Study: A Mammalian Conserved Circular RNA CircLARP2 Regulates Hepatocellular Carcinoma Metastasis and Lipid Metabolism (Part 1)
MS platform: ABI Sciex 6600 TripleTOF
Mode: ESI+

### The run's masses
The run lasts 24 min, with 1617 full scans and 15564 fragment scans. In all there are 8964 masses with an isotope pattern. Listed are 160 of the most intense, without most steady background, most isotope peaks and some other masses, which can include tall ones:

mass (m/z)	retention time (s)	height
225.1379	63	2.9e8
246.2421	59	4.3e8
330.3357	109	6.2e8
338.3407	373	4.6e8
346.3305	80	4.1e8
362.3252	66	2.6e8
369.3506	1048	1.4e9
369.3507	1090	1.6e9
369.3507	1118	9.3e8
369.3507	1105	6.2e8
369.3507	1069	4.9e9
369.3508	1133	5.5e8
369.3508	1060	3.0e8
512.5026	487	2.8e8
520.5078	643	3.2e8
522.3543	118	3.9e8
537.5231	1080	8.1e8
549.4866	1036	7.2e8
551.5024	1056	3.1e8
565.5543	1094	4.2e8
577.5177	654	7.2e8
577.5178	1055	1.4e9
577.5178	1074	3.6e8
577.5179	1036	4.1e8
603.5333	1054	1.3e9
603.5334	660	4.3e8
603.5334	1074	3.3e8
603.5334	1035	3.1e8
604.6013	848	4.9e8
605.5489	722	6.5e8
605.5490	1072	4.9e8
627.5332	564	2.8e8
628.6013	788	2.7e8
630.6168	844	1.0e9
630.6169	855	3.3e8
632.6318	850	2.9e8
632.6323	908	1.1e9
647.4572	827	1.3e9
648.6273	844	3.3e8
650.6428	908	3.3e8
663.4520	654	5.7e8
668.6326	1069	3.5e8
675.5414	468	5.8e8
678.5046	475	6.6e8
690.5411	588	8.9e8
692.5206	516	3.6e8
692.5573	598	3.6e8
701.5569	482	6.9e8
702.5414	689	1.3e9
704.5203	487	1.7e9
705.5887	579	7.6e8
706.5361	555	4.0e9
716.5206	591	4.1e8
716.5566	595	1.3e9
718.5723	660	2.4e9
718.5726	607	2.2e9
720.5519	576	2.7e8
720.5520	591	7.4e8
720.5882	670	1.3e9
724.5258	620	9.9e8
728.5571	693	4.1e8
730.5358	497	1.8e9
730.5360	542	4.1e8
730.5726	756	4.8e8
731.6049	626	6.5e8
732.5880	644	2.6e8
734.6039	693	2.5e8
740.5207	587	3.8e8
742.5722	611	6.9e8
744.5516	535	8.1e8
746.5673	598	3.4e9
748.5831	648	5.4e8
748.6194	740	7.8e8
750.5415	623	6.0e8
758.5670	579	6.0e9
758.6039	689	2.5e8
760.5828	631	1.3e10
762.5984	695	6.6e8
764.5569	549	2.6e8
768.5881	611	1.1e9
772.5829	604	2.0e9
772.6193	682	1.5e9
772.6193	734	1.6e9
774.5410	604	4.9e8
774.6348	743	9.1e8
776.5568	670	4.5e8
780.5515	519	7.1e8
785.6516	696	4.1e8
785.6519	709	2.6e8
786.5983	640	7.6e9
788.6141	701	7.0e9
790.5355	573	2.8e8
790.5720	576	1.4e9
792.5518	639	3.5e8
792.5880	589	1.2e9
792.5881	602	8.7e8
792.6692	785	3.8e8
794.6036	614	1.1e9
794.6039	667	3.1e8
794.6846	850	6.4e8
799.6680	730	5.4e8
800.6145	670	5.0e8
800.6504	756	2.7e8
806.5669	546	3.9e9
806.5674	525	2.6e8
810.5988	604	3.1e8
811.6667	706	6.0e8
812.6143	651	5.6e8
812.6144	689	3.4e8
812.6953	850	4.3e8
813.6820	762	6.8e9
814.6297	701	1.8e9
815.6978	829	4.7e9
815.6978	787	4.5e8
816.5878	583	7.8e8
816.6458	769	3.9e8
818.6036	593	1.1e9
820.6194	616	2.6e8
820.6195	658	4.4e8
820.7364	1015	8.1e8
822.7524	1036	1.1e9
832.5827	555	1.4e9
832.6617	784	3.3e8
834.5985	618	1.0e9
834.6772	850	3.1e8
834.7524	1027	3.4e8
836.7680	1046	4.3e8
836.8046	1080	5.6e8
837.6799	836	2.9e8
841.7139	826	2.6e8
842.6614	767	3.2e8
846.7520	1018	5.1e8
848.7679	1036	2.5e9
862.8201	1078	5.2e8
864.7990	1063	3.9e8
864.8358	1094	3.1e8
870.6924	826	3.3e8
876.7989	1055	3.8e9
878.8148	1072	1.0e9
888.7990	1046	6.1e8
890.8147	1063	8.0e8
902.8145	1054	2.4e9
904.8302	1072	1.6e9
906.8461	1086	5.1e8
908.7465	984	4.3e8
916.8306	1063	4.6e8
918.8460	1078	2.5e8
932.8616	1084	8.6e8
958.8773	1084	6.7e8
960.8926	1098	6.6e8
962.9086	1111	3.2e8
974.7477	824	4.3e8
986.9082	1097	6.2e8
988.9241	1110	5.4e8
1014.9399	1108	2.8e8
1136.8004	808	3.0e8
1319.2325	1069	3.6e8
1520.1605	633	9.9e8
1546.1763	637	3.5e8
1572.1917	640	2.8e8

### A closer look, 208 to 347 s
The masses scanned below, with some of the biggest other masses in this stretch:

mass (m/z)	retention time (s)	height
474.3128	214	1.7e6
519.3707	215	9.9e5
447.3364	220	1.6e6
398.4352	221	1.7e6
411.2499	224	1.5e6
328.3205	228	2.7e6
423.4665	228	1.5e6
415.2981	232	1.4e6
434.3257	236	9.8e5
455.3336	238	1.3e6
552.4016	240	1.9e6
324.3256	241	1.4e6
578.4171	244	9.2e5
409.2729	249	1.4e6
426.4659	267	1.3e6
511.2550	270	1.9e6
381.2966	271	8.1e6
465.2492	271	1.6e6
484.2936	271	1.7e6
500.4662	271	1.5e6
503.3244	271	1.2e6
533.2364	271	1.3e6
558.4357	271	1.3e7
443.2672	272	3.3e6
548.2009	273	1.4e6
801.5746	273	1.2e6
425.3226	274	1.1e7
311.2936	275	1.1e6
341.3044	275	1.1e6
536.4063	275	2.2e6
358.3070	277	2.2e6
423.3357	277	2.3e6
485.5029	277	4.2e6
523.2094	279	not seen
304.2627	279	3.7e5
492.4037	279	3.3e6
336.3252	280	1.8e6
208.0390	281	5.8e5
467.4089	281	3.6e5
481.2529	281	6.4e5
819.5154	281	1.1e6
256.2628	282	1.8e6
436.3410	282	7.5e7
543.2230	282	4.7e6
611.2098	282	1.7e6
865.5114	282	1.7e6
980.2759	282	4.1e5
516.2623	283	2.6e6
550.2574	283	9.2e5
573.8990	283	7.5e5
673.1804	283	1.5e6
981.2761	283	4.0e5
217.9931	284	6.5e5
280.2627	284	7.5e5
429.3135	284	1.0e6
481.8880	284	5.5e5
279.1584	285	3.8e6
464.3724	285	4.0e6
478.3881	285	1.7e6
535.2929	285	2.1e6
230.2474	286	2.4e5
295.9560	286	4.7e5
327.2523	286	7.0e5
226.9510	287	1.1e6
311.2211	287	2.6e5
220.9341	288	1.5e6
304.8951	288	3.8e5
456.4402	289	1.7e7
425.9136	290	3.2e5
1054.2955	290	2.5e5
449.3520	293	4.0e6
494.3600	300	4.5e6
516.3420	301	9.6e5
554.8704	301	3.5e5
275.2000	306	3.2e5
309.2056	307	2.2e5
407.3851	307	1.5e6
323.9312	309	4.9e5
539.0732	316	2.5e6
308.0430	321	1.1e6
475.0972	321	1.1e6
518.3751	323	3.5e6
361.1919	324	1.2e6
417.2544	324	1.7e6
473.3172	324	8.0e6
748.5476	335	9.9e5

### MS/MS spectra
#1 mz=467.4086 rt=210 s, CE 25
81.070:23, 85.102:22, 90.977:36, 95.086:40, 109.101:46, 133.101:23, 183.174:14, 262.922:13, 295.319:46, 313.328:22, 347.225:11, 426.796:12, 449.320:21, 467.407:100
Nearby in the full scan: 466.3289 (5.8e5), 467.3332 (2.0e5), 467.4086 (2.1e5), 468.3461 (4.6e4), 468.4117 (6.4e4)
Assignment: Low-mass fragments fit 133.101 C10H13+, 109.101 C8H13+, 95.086 C7H11+, 85.102 C6H13+, 81.070 C6H9+. The spectrum may be mixed.

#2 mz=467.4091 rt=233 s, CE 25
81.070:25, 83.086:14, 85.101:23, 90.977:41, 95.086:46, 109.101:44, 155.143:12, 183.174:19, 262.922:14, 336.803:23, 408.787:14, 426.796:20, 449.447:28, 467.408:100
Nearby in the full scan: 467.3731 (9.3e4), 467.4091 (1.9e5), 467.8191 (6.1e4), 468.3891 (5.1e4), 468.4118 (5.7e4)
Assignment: Assigned ions: 109.101 C8H13+, 95.086 C7H11+, 85.101 C6H13+, 81.070 C6H9+. Tentative composition C29H55O4+. The spectrum may be mixed.

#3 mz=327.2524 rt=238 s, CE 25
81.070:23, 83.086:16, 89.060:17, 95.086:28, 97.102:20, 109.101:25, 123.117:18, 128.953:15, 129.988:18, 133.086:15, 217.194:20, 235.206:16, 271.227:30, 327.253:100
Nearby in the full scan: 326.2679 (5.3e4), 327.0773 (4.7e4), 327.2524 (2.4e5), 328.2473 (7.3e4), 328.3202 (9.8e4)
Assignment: Fragment formulas: 271.227 C16H31O3+, 109.101 C8H13+, 95.086 C7H11+. Composition C19H35O4+; not identified further.

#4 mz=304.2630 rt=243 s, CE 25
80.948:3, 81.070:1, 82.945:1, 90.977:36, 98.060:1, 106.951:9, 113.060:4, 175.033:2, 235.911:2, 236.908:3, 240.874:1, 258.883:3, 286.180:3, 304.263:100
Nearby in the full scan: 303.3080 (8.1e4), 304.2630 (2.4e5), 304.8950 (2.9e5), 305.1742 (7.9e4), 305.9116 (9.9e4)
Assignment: Tentative composition C20H34NO+. This ion alone may not settle the call.

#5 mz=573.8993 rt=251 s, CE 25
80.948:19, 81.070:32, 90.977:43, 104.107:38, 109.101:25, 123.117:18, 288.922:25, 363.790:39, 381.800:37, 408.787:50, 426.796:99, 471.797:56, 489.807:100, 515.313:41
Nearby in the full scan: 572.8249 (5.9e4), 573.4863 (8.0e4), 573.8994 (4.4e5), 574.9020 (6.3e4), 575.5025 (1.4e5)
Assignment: Reads as inorganic or metal-containing ion.

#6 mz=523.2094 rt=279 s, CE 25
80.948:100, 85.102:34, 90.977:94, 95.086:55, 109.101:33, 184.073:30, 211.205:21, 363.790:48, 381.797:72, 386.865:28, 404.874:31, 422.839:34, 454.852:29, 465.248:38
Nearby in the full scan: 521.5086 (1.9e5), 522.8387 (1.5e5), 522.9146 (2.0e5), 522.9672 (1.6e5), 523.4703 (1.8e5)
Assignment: Low-mass fragments fit 109.101 C8H13+, 95.086 C7H11+, 85.102 C6H13+.

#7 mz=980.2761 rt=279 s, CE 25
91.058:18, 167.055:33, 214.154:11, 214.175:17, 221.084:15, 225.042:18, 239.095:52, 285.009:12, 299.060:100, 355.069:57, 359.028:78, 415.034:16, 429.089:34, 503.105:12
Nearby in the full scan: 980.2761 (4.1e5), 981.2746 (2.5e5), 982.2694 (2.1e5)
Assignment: Reads as siloxane background ion.

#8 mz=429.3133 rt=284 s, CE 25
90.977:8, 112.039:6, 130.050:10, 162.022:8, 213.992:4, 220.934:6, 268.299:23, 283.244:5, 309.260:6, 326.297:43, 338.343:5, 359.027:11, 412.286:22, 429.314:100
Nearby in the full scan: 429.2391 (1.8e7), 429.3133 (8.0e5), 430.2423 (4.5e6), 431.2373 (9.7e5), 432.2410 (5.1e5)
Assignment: Low-mass fragments fit 130.050 C5H8NO3+, 112.039 C5H6NO2+. The spectrum may be mixed.

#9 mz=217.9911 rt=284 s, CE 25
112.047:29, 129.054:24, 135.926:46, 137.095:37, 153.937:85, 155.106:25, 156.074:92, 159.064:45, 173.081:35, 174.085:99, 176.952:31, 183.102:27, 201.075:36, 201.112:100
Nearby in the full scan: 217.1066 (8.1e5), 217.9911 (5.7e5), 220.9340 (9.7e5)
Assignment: Unknown.

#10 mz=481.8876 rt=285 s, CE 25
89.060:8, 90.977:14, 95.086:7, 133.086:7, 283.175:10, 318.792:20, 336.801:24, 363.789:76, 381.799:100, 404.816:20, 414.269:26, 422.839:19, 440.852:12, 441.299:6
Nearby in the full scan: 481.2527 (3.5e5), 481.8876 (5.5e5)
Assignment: Reads as inorganic or metal-containing ion.

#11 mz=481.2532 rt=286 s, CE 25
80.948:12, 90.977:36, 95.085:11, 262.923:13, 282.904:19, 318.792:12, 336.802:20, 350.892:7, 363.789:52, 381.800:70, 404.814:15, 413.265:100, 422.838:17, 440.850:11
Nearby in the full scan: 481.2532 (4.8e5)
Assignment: Low-mass fragments fit 95.085 C7H11+.

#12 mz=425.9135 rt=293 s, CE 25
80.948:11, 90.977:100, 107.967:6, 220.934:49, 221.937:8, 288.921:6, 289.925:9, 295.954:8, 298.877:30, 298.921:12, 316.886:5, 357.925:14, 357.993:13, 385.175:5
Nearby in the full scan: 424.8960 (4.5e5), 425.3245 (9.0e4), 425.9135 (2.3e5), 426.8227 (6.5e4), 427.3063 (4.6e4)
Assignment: Reads as inorganic or metal-containing ion.

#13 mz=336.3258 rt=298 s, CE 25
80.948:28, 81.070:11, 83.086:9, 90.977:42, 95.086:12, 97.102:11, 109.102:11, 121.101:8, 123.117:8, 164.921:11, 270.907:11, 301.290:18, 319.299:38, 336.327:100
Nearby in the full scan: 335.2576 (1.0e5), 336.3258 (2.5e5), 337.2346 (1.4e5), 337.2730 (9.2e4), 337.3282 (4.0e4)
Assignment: Precursor loses H2O + NH3 to 301.290. Composition C22H42NO+; not identified further. This scan alone may not settle the call.

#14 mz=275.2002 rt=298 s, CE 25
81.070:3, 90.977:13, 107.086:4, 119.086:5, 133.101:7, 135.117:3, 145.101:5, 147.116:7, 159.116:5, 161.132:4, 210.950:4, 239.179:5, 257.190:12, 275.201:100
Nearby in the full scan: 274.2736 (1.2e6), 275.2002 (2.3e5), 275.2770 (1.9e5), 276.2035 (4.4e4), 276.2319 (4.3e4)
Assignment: Precursor loses H2O to 257.190, 2 H2O to 239.179. Composition C18H27O2+; not identified further.

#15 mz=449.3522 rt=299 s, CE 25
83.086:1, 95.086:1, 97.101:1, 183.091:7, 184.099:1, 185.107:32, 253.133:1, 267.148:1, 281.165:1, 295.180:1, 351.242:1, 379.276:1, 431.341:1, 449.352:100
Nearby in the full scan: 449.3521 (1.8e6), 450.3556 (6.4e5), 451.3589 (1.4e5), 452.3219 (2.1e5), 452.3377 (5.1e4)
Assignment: Peaks explained: 185.107 C12H13N2+, 183.091 C12H11N2+. Likely the lipid FA 18:1 amide of n-phenyl-1,4-benzenediamine (C30H44N2O, [M+H]+).

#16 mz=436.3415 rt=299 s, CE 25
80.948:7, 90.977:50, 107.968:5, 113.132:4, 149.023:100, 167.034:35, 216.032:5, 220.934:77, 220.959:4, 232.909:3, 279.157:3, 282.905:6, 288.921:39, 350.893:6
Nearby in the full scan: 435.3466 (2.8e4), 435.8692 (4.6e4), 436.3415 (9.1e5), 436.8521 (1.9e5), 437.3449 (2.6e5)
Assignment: Tentative composition C26H46NO4+. This scan alone may not settle the call. Much of the strong signal is not assigned to this ion.

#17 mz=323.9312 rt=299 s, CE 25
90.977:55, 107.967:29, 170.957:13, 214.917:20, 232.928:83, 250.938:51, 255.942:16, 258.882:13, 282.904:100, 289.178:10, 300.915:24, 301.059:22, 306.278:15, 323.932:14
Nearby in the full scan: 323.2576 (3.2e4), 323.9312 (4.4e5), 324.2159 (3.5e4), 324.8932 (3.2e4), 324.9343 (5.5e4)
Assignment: Reads as inorganic or metal-containing ion.

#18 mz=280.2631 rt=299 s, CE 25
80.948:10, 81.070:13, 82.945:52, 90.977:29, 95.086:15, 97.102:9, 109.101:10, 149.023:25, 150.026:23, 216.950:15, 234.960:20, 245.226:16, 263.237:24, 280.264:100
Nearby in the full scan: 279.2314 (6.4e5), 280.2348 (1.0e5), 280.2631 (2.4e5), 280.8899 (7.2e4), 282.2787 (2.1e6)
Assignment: Precursor loses NH3 to 263.237, H2O + NH3 to 245.226. Composition C18H34NO+; not identified further. This ion alone may not settle the call.

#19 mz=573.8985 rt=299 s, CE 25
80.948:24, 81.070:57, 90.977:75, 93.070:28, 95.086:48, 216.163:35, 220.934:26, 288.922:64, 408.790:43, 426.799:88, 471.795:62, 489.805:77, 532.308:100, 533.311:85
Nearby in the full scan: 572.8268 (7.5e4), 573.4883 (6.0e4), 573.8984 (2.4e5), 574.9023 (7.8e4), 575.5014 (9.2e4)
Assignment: Reads as inorganic or metal-containing ion. This scan alone may not settle the call.

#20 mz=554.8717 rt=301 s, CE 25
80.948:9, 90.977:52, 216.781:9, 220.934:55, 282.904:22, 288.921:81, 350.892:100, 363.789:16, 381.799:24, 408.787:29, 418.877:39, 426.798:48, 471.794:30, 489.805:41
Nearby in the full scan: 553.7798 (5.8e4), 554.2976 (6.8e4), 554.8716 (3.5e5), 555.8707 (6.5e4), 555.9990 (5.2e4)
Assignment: Reads as inorganic or metal-containing ion.

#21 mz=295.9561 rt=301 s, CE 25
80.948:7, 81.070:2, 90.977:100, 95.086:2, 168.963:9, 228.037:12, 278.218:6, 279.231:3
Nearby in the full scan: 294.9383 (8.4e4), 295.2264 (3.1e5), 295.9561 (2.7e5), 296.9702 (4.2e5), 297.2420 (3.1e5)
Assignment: Reads as inorganic or metal-containing ion.

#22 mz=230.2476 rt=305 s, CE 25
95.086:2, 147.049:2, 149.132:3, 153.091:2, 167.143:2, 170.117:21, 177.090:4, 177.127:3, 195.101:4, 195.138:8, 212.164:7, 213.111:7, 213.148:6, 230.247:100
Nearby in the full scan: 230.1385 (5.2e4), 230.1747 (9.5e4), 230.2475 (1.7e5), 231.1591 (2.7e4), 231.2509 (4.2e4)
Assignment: Tentative composition C14H32NO+. The call may need more than this one scan.

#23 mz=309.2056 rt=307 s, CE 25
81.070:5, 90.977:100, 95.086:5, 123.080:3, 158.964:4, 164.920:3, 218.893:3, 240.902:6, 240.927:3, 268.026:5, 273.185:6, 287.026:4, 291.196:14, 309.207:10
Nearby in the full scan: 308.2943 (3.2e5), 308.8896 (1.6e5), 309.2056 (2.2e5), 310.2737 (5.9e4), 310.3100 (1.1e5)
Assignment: Tentative composition C18H29O4+. This ion alone may not settle the call. The spectrum may be mixed.

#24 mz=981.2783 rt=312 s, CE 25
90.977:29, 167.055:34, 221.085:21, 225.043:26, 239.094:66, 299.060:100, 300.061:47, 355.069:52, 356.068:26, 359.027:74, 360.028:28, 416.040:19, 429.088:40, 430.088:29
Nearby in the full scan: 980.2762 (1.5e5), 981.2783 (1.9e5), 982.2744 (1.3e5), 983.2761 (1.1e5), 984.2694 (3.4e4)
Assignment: Reads as siloxane background ion.

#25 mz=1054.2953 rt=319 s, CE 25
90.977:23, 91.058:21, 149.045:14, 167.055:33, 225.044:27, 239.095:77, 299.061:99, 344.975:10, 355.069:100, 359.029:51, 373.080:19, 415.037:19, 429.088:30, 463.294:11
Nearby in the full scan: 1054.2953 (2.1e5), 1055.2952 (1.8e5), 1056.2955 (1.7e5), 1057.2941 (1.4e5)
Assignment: Reads as siloxane background ion.

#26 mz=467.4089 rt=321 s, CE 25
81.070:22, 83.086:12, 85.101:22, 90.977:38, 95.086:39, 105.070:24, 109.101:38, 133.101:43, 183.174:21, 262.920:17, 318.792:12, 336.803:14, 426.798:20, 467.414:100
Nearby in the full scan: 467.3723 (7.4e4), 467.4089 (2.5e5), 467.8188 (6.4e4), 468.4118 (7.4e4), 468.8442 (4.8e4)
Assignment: Low-mass fragments fit 133.101 C10H13+, 109.101 C8H13+, 105.070 C8H9+, 95.086 C7H11+, 81.070 C6H9+.

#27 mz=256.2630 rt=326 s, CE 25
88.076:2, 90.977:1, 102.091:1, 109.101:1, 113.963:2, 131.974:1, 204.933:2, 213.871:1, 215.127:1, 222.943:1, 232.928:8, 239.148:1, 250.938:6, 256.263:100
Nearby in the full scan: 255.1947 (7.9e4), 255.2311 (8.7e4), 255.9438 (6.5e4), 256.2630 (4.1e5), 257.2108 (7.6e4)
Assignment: Tentative composition C16H34NO+. The call may need more than this one scan.

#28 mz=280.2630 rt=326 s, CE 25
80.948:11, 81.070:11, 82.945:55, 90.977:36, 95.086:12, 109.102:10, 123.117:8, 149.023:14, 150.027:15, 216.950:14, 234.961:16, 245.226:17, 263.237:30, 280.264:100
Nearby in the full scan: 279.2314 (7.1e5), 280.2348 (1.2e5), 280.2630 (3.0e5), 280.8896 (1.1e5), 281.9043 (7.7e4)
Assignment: Precursor loses NH3 to 263.237, H2O + NH3 to 245.226. Composition C18H34NO+; not identified further. This ion alone may not settle the call.

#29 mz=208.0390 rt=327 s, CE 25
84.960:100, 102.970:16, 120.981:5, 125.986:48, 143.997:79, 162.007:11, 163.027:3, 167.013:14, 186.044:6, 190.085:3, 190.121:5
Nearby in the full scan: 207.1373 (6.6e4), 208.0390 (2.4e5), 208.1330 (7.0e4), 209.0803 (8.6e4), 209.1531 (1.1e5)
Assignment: Probably not a sample metabolite as such: calcium adduct ion, CaC7H10N3O2+.

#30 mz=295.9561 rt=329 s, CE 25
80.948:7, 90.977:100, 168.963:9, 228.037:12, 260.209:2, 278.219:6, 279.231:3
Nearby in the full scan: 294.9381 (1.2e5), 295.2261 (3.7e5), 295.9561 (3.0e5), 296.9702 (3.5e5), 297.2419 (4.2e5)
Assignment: Reads as inorganic or metal-containing ion.

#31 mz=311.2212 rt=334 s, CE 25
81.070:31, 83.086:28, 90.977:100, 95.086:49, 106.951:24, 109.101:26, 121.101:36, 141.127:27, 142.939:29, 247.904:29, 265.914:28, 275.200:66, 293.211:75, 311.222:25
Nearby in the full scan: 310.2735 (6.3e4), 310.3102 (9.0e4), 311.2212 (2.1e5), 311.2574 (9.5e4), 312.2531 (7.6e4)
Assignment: Precursor loses H2O to 293.211. Fragments: 293.211 C18H29O3+, 141.127 C9H17O+, 121.101 C9H13+, 95.086 C7H11+, 83.086 C6H11+, 81.070 C6H9+. Composition C18H31O4+; not identified further.

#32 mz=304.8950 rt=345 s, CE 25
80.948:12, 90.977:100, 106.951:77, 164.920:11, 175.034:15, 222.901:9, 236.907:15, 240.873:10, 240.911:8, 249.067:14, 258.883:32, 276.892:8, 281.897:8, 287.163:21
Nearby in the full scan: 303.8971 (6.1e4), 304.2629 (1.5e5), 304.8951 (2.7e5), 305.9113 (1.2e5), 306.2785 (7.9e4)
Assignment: Reads as inorganic or metal-containing ion.

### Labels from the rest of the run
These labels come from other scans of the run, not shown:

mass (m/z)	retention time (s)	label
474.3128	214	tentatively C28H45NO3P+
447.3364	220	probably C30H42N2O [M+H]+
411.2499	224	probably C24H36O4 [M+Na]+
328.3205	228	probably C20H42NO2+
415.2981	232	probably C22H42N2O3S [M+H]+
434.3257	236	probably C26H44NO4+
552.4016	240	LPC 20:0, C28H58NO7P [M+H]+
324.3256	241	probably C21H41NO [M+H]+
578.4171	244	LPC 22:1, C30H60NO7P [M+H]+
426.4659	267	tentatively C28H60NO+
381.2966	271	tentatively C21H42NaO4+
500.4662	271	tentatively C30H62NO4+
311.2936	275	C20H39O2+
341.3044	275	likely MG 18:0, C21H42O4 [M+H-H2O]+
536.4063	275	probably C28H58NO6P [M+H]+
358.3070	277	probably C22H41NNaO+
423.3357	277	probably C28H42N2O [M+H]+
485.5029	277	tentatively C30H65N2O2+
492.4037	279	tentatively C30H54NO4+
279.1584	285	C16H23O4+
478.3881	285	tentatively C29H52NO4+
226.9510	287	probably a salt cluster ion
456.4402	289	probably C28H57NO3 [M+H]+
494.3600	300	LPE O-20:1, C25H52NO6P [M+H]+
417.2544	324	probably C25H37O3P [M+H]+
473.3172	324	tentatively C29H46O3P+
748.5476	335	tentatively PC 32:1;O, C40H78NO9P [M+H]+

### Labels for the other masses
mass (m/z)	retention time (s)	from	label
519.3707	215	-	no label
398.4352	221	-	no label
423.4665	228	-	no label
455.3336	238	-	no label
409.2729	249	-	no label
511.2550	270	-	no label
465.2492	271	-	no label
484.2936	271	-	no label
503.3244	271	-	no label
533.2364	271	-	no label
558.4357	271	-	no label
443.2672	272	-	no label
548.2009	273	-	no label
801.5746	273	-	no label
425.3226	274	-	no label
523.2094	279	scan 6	no label
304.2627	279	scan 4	tentatively C20H34NO+
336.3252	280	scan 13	probably C22H42NO+
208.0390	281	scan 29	probably a calcium adduct ion
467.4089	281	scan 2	tentatively C29H55O4+ (the spectrum may be mixed)
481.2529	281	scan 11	no label
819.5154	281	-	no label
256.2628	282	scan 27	tentatively C16H34NO+
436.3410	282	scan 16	tentatively C26H46NO4+ (the spectrum may be mixed)
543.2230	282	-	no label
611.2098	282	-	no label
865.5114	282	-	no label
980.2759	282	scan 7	probably a siloxane background ion
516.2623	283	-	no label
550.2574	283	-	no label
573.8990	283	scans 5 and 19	probably an inorganic or metal-containing ion
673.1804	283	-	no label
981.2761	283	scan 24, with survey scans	probably an isotope peak of 980.2759
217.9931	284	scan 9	no label
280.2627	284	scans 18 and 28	probably C18H34NO+
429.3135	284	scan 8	no label
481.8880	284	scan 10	probably an inorganic or metal-containing ion
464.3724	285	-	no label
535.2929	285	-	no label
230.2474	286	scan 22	tentatively C14H32NO+
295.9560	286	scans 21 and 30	probably an inorganic or metal-containing ion
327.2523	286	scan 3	C19H35O4+
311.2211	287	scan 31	C18H31O4+
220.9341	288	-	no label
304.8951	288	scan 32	probably an inorganic or metal-containing ion
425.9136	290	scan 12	probably an inorganic or metal-containing ion
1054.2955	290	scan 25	probably a siloxane background ion
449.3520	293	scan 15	likely FA 18:1 amide of n-phenyl-1,4-benzenediamine, C30H44N2O [M+H]+
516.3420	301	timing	probably [M+Na]+ of the molecule that gives 494.3600 (LPE O-20:1)
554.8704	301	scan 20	probably an inorganic or metal-containing ion
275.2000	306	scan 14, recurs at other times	C18H27O2+ (perhaps background, or a peak's tail)
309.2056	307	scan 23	tentatively C18H29O4+ (the spectrum may be mixed)
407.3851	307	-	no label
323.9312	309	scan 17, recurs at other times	probably an inorganic or metal-containing ion (perhaps background, or a peak's tail)
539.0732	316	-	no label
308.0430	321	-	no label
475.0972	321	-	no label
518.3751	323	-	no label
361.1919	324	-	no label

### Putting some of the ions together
- At 300 s, 2 masses probably come from one molecule, LPE O-20:1 (C25H52NO6P): 494.3600 [M+H]+ and 516.3420 [M+Na]+.